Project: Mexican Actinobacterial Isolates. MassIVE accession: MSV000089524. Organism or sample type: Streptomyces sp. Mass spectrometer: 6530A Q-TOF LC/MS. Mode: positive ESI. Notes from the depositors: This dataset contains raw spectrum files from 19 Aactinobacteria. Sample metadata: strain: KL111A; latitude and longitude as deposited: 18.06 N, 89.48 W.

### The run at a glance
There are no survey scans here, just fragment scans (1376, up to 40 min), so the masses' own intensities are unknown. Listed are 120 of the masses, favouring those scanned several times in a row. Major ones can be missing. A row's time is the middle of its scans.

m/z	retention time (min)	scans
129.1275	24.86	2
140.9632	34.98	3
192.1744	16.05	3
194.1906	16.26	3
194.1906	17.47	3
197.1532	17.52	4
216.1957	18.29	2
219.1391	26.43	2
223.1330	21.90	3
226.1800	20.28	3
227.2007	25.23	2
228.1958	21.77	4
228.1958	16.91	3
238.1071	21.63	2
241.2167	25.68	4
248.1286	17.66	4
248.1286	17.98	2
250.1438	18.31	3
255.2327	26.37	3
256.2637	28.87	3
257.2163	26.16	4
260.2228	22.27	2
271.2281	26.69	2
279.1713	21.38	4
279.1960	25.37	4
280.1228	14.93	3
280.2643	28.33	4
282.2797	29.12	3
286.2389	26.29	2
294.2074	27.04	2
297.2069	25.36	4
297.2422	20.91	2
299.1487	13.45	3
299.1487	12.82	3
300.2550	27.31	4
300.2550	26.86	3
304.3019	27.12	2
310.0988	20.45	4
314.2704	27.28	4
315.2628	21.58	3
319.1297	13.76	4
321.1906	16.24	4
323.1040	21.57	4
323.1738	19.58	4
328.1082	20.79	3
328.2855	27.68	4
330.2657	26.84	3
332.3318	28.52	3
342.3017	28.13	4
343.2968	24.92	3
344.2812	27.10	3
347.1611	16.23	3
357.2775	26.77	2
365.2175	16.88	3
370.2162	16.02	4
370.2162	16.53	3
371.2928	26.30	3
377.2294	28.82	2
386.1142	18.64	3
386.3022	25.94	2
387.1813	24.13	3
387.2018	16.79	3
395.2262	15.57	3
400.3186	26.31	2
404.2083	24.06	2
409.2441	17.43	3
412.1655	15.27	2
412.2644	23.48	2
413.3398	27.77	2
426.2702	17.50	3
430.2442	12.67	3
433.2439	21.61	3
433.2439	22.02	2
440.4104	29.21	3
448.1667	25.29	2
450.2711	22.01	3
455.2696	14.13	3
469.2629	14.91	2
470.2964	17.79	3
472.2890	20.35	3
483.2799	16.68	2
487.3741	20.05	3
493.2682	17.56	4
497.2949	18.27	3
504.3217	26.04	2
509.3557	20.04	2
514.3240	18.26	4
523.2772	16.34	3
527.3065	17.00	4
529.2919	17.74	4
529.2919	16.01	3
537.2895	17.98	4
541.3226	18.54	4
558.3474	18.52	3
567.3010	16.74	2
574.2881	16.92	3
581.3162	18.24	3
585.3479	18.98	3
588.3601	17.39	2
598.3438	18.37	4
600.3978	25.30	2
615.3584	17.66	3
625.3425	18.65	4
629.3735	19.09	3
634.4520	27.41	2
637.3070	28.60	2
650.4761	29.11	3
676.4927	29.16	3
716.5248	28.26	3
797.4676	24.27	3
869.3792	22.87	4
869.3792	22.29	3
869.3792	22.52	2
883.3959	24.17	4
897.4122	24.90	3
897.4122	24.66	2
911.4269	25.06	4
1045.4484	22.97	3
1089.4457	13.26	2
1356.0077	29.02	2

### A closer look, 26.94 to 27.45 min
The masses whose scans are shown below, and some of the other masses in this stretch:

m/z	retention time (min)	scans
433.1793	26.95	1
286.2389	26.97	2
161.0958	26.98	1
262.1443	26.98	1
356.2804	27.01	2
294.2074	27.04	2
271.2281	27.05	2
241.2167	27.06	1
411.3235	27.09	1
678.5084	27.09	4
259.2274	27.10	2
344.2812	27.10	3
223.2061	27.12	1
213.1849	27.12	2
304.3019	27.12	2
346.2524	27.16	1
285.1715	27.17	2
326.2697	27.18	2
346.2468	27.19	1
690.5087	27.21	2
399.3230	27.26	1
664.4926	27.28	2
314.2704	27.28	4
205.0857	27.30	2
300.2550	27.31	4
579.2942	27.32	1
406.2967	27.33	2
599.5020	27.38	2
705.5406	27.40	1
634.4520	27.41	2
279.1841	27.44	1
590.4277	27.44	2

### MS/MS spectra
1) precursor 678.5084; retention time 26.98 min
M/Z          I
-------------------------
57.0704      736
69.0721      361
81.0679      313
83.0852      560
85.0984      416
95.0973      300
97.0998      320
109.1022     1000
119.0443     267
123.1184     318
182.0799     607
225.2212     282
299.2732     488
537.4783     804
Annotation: Level 3: PE 31:0 | C36H72NO8P | [M+H]+.
Peaks: 57.0704: C4H9+ | 81.0679: C6H9+ | 83.0852: C6H11+ | 97.0998: C7H13+ | 109.1022: C8H13+ | 123.1184: C9H15+ | 182.0799: C9H12NO3+ | 225.2212: C15H29O+ | 299.2732: C22H35+

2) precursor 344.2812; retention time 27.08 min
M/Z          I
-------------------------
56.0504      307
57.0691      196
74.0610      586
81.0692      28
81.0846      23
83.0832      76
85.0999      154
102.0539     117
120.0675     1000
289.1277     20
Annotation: Composition C19H38NO4+; not identified further. Confidence 1.00. Likely class: Carboxylic acids and derivatives.
Peaks: 56.0504: C3H6N+ | 57.0691: C4H9+ | 74.0610: C3H8NO+ | 85.0999: C6H13+ | 102.0539: C4H8NO2+

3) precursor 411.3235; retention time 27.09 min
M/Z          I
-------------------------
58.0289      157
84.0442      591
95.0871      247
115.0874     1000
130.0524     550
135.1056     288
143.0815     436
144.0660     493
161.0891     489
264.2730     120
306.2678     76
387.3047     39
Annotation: Small ions: 115.0874 C5H11N2O+, 95.0871 C7H11+, 58.0289 C2H4NO+. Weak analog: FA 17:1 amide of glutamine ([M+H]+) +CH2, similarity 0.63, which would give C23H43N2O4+.

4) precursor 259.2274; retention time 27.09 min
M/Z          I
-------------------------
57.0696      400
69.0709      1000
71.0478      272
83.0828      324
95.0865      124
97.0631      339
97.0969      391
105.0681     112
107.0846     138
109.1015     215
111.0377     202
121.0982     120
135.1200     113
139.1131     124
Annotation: C15H31O3+; most likely C15H30O3 as [M+H]+. No structure assigned. Confidence 0.94. Likely class: Fatty Acyls.
Peaks: 57.0696: C4H9+ | 69.0709: C5H9+ | 71.0478: C4H7O+ | 95.0865: C7H11+ | 97.0631: C6H9O+ | 105.0681: C8H9+ | 107.0846: C8H11+ | 109.1015: C8H13+ | 139.1131: C9H15O+

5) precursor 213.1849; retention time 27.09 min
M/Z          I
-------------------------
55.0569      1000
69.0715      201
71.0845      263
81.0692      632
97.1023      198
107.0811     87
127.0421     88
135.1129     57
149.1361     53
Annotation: C13H25O2+; most likely C13H24O2 as [M+H]+. No structure assigned. Confidence 0.74.
Peaks: 69.0715: C5H9+ | 71.0845: C5H11+ | 81.0692: C6H9+ | 97.1023: C7H13+

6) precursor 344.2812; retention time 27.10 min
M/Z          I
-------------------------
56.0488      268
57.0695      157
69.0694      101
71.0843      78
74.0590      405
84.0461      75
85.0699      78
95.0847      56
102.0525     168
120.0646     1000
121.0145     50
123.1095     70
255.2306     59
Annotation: Composition C19H38NO4+; not identified further. Confidence 1.00. Likely class: Carboxylic acids and derivatives.
Peaks: 56.0488: C3H6N+ | 57.0695: C4H9+ | 69.0694: C5H9+ | 71.0843: C5H11+ | 74.0590: C3H8NO+ | 84.0461: C4H6NO+ | 95.0847: C7H11+ | 120.0646: C4H10NO3+ | 255.2306: C16H31O2+ (C3H7NO2 lost)

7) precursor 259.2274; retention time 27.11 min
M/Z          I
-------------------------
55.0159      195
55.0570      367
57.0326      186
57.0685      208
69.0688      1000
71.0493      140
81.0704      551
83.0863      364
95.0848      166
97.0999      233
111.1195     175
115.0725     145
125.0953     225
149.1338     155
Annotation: Best ion formula, uncertain: C15H31O3+. Confidence 0.79.
Peaks: 55.0159: C3H3O+ | 57.0326: C3H5O+ | 57.0685: C4H9+ | 69.0688: C5H9+ | 71.0493: C4H7O+ | 81.0704: C6H9+ | 83.0863: C6H11+ | 95.0848: C7H11+ | 97.0999: C7H13+ | 125.0953: C8H13O+
Chance of each structure for C15H30O3 [M+H]+: 0.11 10-hydroxypentadecanoic acid, CCCCCC(O)CCCCCCCCC(=O)O | 0.07 7-(5,5-dimethyl-1,3-dioxan-2-yl)-2,6-dimethylheptan-2-ol, CC(CCCC(C)(C)O)CC1OCC(C)(C)CO1 | 0.05 methyl 9-hydroxytetradecanoate, CCCCCC(O)CCCCCCCC(=O)OC | 0.04 butyl 9-hydroxyundecanoate, CCCCOC(=O)CCCCCCCC(O)CC | 0.73 not listed

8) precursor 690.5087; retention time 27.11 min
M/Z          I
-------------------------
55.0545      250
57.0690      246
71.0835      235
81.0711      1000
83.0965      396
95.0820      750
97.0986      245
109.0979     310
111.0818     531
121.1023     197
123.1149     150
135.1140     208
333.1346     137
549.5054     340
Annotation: C37H73NO8P+; most likely C37H69O8P as [M+NH4]+. No structure assigned. Confidence 1.00. Likely class: Glycerophospholipids.
Peaks: 55.0545: C4H7+ | 57.0690: C4H9+ | 71.0835: C5H11+ | 81.0711: C6H9+ | 111.0818: C7H11O+ | 121.1023: C9H13+ | 123.1149: C9H15+ | 549.5054: C32H70O4P+

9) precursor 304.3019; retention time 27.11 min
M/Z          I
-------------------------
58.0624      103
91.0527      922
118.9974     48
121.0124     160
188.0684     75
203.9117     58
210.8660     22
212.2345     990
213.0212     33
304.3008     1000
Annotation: Benzododecinium, CCCCCCCCCCCC[N+](C)(C)Cc1ccccc1 or a close isomer (C21H38N, [M]+). Confidence 0.93. Likely class: Benzene and substituted derivatives.
Peaks: 91.0527: C7H7+ | 212.2345: C14H30N+ (C7H8 lost) | 304.3008: C21H38N+ precursor

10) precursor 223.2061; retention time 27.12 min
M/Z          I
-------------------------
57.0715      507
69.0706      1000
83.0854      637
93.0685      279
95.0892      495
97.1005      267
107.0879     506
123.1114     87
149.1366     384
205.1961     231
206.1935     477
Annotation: C15H27O+; most likely C15H26O as [M+H]+. No structure assigned. Confidence 0.93.
Peaks: 57.0715: C4H9+ | 69.0706: C5H9+ | 83.0854: C6H11+ | 93.0685: C7H9+ | 97.1005: C7H13+ | 205.1961: C15H25+ (H2O lost)
Chance of each structure for C15H26O [M+H]+: 0.42 Bisabolol, CC(C)=CCCC(C)(O)C1CC=C(C)CC1 | 0.58 not listed

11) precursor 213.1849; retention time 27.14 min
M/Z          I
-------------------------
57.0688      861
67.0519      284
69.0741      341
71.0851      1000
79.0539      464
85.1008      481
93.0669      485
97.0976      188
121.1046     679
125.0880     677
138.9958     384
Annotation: C13H25O2+; most likely C13H24O2 as [M+H]+. No structure assigned. Much of the strong signal is not assigned to this ion.

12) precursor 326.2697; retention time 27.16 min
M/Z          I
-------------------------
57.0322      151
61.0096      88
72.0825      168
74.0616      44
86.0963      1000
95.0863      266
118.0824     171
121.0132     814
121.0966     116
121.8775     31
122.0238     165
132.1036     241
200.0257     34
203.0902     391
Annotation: A weak lead: FA 13:1 amide of leucine, C19H35NO3, [M+H]+.

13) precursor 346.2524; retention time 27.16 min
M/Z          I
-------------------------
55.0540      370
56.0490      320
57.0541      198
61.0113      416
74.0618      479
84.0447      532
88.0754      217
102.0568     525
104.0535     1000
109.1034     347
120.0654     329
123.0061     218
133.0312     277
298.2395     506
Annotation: Small ions: 88.0754 C4H10NO+, 84.0447 C4H6NO+, 56.0490 C3H6N+, 55.0540 C4H7+. Possible markers: 84.0447 (glutamate or glutamine fragment).

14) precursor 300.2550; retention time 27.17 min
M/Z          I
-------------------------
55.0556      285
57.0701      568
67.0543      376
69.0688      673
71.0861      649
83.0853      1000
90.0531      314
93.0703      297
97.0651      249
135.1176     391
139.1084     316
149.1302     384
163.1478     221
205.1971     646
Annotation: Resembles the [M+H]+ spectrum of FA 15:1 amide of alanine (m/z 312.2533); the precursor differs by -C. Formula C17H33NO3, [M+H]+. Treat the relationship as a lead only.
Peaks: 67.0543: C5H7+ | 69.0688: C5H9+ | 71.0861: C5H11+ | 83.0853: C6H11+ | 90.0531: C3H8NO2+ | 93.0703: C7H9+ | 97.0651: C6H9O+ | 135.1176: C10H15+ | 149.1302: C11H17+ | 163.1478: C12H19+

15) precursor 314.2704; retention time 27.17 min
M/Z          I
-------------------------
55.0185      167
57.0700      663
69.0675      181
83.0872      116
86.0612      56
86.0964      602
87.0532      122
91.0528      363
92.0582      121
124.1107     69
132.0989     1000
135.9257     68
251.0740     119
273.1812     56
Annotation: C18H36NO3+; most likely C18H35NO3 as [M+H]+. No structure assigned. Confidence 0.93. Likely class: Carboxylic acids and derivatives.
Peaks: 55.0185: C3H3O+ | 57.0700: C4H9+ | 83.0872: C6H11+ | 86.0612: C4H8NO+ | 86.0964: C5H12N+ | 91.0528: C7H7+ | 124.1107: C8H14N+
Chance of each structure for C18H35NO3 [M+H]+: 0.16 2-(dodecanoylamino)-4-methylpentanoic acid, CCCCCCCCCCCC(=O)NC(CC(C)C)C(=O)O | 0.05 2-(dodecanoylamino)-3-methylpentanoic acid, CCCCCCCCCCCC(=O)NC(C(=O)O)C(C)CC | 0.79 not listed

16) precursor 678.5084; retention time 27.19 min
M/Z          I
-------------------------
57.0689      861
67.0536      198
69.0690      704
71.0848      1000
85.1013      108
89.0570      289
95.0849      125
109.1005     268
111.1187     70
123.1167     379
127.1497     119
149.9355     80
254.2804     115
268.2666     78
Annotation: Composition C36H73NO8P+; not identified further. Confidence 0.98. Likely class: Glycerophospholipids.
Peaks: 57.0689: C4H9+ | 67.0536: C5H7+ | 69.0690: C5H9+ | 71.0848: C5H11+ | 85.1013: C6H13+ | 95.0849: C7H11+ | 109.1005: C8H13+ | 123.1167: C9H15+ | 127.1497: C9H19+

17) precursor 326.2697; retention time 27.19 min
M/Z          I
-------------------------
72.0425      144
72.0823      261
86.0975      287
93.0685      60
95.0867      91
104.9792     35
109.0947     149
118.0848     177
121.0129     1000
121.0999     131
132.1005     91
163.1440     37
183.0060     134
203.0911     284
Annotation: Best ion formula, uncertain: C19H36NO3+. Much of the strong signal is not assigned to this ion.

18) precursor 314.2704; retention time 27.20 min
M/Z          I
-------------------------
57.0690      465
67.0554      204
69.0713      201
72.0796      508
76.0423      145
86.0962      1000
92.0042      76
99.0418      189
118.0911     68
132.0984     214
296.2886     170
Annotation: C18H36NO3+; most likely C18H35NO3 as [M+H]+. No structure assigned. Confidence 0.89. Likely class: Carboxylic acids and derivatives.
Peaks: 57.0690: C4H9+ | 67.0554: C5H7+ | 69.0713: C5H9+ | 72.0796: C4H10N+ | 86.0962: C5H12N+
Chance of each structure for C18H35NO3 [M+H]+: 0.20 2-(dodecanoylamino)-4-methylpentanoic acid, CCCCCCCCCCCC(=O)NC(CC(C)C)C(=O)O | 0.05 2-(dodecanoylamino)-3-methylpentanoic acid, CCCCCCCCCCCC(=O)NC(C(=O)O)C(C)CC | 0.75 not listed

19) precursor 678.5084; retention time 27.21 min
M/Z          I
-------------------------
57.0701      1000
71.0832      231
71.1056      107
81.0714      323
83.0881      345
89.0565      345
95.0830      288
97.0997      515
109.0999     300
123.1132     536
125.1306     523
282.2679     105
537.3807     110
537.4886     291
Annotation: Likely the lipid PE 31:0 (C36H72NO8P, [M+H]+). Confidence 0.81.
Peaks: 57.0701: C4H9+ | 81.0714: C6H9+ | 97.0997: C7H13+ | 109.0999: C8H13+ | 125.1306: C9H17+ | 537.4886: C34H65O4+

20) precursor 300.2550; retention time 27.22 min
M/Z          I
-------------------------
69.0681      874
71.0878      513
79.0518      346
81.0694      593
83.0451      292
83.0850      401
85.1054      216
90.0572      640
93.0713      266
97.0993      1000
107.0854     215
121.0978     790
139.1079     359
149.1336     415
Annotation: Composition C17H34NO3+; not identified further. Confidence 0.97.
Peaks: 69.0681: C5H9+ | 81.0694: C6H9+ | 83.0850: C6H11+ | 93.0713: C7H9+ | 97.0993: C7H13+ | 107.0854: C8H11+ | 149.1336: C11H17+

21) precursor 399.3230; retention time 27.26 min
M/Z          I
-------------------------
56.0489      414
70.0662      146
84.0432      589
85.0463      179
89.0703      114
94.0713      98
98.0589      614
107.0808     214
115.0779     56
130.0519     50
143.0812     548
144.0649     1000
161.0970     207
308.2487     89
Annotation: C22H43N2O4+; most likely C22H42N2O4 as [M+H]+. No structure assigned. Confidence 0.86.
Peaks: 56.0489: C3H6N+ | 70.0662: C4H8N+ | 84.0432: C4H6NO+ | 89.0703: C3H9N2O+ | 98.0589: C5H8NO+ | 107.0808: C3H11N2O2+ | 143.0812: C6H11N2O2+ | 144.0649: C6H10NO3+ | 161.0970: C11H13O+
Chance of each structure for C22H42N2O4 [M+H]+: 0.21 2-(hexadecanoylamino)-5-(methylamino)-5-oxopentanoic acid, CCCCCCCCCCCCCCCC(=O)NC(CCC(=O)NC)C(=O)O | 0.04 6-amino-4-(hexadecanoylamino)-5-oxohexanoic acid, CCCCCCCCCCCCCCCC(=O)NC(CCC(=O)O)C(=O)CN | 0.75 not listed

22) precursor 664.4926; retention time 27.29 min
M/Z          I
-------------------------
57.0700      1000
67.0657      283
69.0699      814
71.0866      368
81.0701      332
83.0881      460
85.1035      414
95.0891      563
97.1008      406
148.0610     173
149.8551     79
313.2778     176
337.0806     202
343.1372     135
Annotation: [M+H]+ of PE 30:0, C35H70NO8P. Confidence 0.91.
Peaks: 57.0700: C4H9+ | 69.0699: C5H9+ | 71.0866: C5H11+ | 81.0701: C6H9+ | 97.1008: C7H13+ | 148.0610: C5H10NO4+

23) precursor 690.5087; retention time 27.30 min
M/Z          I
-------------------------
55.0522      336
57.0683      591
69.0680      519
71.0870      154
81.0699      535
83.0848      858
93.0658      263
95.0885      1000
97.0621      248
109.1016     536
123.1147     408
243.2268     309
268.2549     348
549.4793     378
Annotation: PE 32:1, C37H72NO8P, [M+H]+; phosphatidylethanolamine by its class-specific fragments.
Peaks: 55.0522: C4H7+ | 57.0683: C4H9+ | 69.0680: C5H9+ | 71.0870: C5H11+ | 81.0699: C6H9+ | 83.0848: C6H11+ | 109.1016: C8H13+ | 123.1147: C9H15+

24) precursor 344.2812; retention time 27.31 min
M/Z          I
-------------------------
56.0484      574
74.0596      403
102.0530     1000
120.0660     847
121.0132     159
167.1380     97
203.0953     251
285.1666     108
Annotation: Composition C19H38NO4+; not identified further. Confidence 1.00. Likely class: Carboxylic acids and derivatives.
Peaks: 56.0484: C3H6N+ | 74.0596: C3H8NO+ | 102.0530: C4H8NO2+ | 120.0660: C4H10NO3+

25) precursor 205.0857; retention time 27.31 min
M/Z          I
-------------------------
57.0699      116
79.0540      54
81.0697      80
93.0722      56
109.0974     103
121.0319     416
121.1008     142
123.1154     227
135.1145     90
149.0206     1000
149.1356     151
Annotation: Composition C12H13O3+; not identified further. Much of the strong signal is not assigned to this ion.

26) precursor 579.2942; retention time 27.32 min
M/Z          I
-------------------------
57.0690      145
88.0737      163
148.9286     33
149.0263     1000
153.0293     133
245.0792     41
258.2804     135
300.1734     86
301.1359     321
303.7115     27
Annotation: Small ions: 88.0737 C4H10NO+, 57.0690 C4H9+.

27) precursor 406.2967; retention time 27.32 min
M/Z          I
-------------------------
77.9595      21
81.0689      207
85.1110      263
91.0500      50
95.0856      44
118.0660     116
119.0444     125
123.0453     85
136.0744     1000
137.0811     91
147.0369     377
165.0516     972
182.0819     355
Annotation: Likely Tyr-C15:0, CCCCCCCCCCCCCCC(=O)NC(Cc1ccc(O)cc1)C(=O)O or a close isomer (C24H39NO4, [M+H]+). Much of the strong signal is not assigned to this ion.

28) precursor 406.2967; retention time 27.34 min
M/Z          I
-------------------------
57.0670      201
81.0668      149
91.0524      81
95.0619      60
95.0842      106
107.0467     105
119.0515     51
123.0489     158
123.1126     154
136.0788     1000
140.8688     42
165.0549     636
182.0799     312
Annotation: Neutral formula C24H39NO4 ([M+H]+); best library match Tyr-C15:0, SMILES c1cc(O)ccc1CC(NC(=O)CCCCCCCCCCCCCC)C(=O)O. Chain isomers are possible. Compound class: Organic acids and derivatives / Carboxylic acids and derivatives.
Peaks: 91.0524: C7H7+ | 95.0842: C7H11+ | 165.0549: C9H9O3+ | 182.0799: C9H12NO3+

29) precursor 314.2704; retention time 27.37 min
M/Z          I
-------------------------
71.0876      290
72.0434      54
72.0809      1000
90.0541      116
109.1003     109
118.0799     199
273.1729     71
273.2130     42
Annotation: C18H36NO3+; most likely C18H35NO3 as [M+H]+. No structure assigned. Confidence 0.91. Likely class: Carboxylic acids and derivatives.
Peaks: 72.0434: C3H6NO+ | 72.0809: C4H10N+ | 90.0541: C3H8NO2+ | 109.1003: C8H13+
Chance of each structure for C18H35NO3 [M+H]+: 0.12 3-methyl-2-(tridecanoylamino)butanoic acid, CCCCCCCCCCCCC(=O)NC(C(=O)O)C(C)C (in silico) | 0.05 methyl (2S)-2-(dodecanoylamino)-3-methylbutanoate, CCCCCCCCCCCC(=O)NC(C(=O)OC)C(C)C | 0.83 not listed

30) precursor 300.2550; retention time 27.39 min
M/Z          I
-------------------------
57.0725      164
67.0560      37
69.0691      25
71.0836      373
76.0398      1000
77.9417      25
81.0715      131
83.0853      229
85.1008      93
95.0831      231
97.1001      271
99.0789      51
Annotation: C17H34NO3+; most likely C17H33NO3 as [M+H]+. No structure assigned. Confidence 0.98. Likely class: Carboxylic acids and derivatives.
Peaks: 71.0836: C5H11+ | 76.0398: C2H6NO2+ | 81.0715: C6H9+ | 83.0853: C6H11+ | 85.1008: C6H13+ | 97.1001: C7H13+ | 99.0789: C6H11O+

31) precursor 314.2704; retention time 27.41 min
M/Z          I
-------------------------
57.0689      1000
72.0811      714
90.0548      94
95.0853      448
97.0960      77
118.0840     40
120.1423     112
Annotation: C18H36NO3+; most likely C18H35NO3 as [M+H]+. No structure assigned. Confidence 0.95. Likely class: Carboxylic acids and derivatives.
Peaks: 57.0689: C4H9+ | 72.0811: C4H10N+ | 90.0548: C3H8NO2+ | 95.0853: C7H11+
Chance of each structure for C18H35NO3 [M+H]+: 0.14 3-methyl-2-(tridecanoylamino)butanoic acid, CCCCCCCCCCCCC(=O)NC(C(=O)O)C(C)C (in silico) | 0.04 2-(pentadecanoylamino)propanoic acid, CCCCCCCCCCCCCCC(=O)NC(C)C(=O)O | 0.82 not listed

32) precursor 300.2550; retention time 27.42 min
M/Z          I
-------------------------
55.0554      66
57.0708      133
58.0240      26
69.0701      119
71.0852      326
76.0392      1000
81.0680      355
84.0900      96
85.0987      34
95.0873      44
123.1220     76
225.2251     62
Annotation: C17H34NO3+; most likely C17H33NO3 as [M+H]+. No structure assigned. Confidence 0.92. Likely class: Carboxylic acids and derivatives. A better scan would help confirm this.
Peaks: 55.0554: C4H7+ | 57.0708: C4H9+ | 69.0701: C5H9+ | 71.0852: C5H11+ | 76.0392: C2H6NO2+ | 81.0680: C6H9+

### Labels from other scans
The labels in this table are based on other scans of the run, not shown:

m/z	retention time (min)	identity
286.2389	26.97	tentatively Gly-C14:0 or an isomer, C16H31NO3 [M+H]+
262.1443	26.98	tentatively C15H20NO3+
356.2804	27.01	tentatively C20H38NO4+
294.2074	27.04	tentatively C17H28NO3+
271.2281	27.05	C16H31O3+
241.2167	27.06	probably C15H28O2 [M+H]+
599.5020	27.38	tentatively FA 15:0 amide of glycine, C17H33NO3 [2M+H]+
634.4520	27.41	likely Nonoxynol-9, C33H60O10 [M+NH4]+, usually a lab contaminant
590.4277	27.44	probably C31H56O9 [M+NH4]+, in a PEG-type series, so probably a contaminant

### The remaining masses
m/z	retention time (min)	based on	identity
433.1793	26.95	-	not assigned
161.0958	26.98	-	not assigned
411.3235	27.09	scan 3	not assigned
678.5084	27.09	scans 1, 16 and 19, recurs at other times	PE 31:0, C36H72NO8P [M+H]+ (perhaps background, or a peak's tail)
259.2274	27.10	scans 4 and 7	probably C15H30O3 [M+H]+
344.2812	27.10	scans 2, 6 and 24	C19H38NO4+
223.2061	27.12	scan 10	probably C15H26O [M+H]+
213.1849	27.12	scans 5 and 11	probably C13H24O2 [M+H]+
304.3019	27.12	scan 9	Benzododecinium or an isomer, C21H38N [M]+, usually a lab contaminant
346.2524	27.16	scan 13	not assigned
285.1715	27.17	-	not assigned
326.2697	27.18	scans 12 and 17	tentatively FA 13:1 amide of leucine, C19H35NO3 [M+H]+
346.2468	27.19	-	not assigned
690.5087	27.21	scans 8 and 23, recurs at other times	PE 32:1, C37H72NO8P [M+H]+ (perhaps background, or a peak's tail)
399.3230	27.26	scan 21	probably C22H42N2O4 [M+H]+
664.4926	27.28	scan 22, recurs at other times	PE 30:0, C35H70NO8P [M+H]+ (perhaps background, or a peak's tail)
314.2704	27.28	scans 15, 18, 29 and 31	probably C18H35NO3 [M+H]+
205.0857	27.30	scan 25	probably C12H13O3+ (the spectrum may be mixed)
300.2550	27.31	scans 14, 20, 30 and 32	probably C17H33NO3 [M+H]+
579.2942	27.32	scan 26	not assigned
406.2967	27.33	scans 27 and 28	likely Tyr-C15:0 or an isomer, C24H39NO4 [M+H]+ (the spectrum may be mixed)
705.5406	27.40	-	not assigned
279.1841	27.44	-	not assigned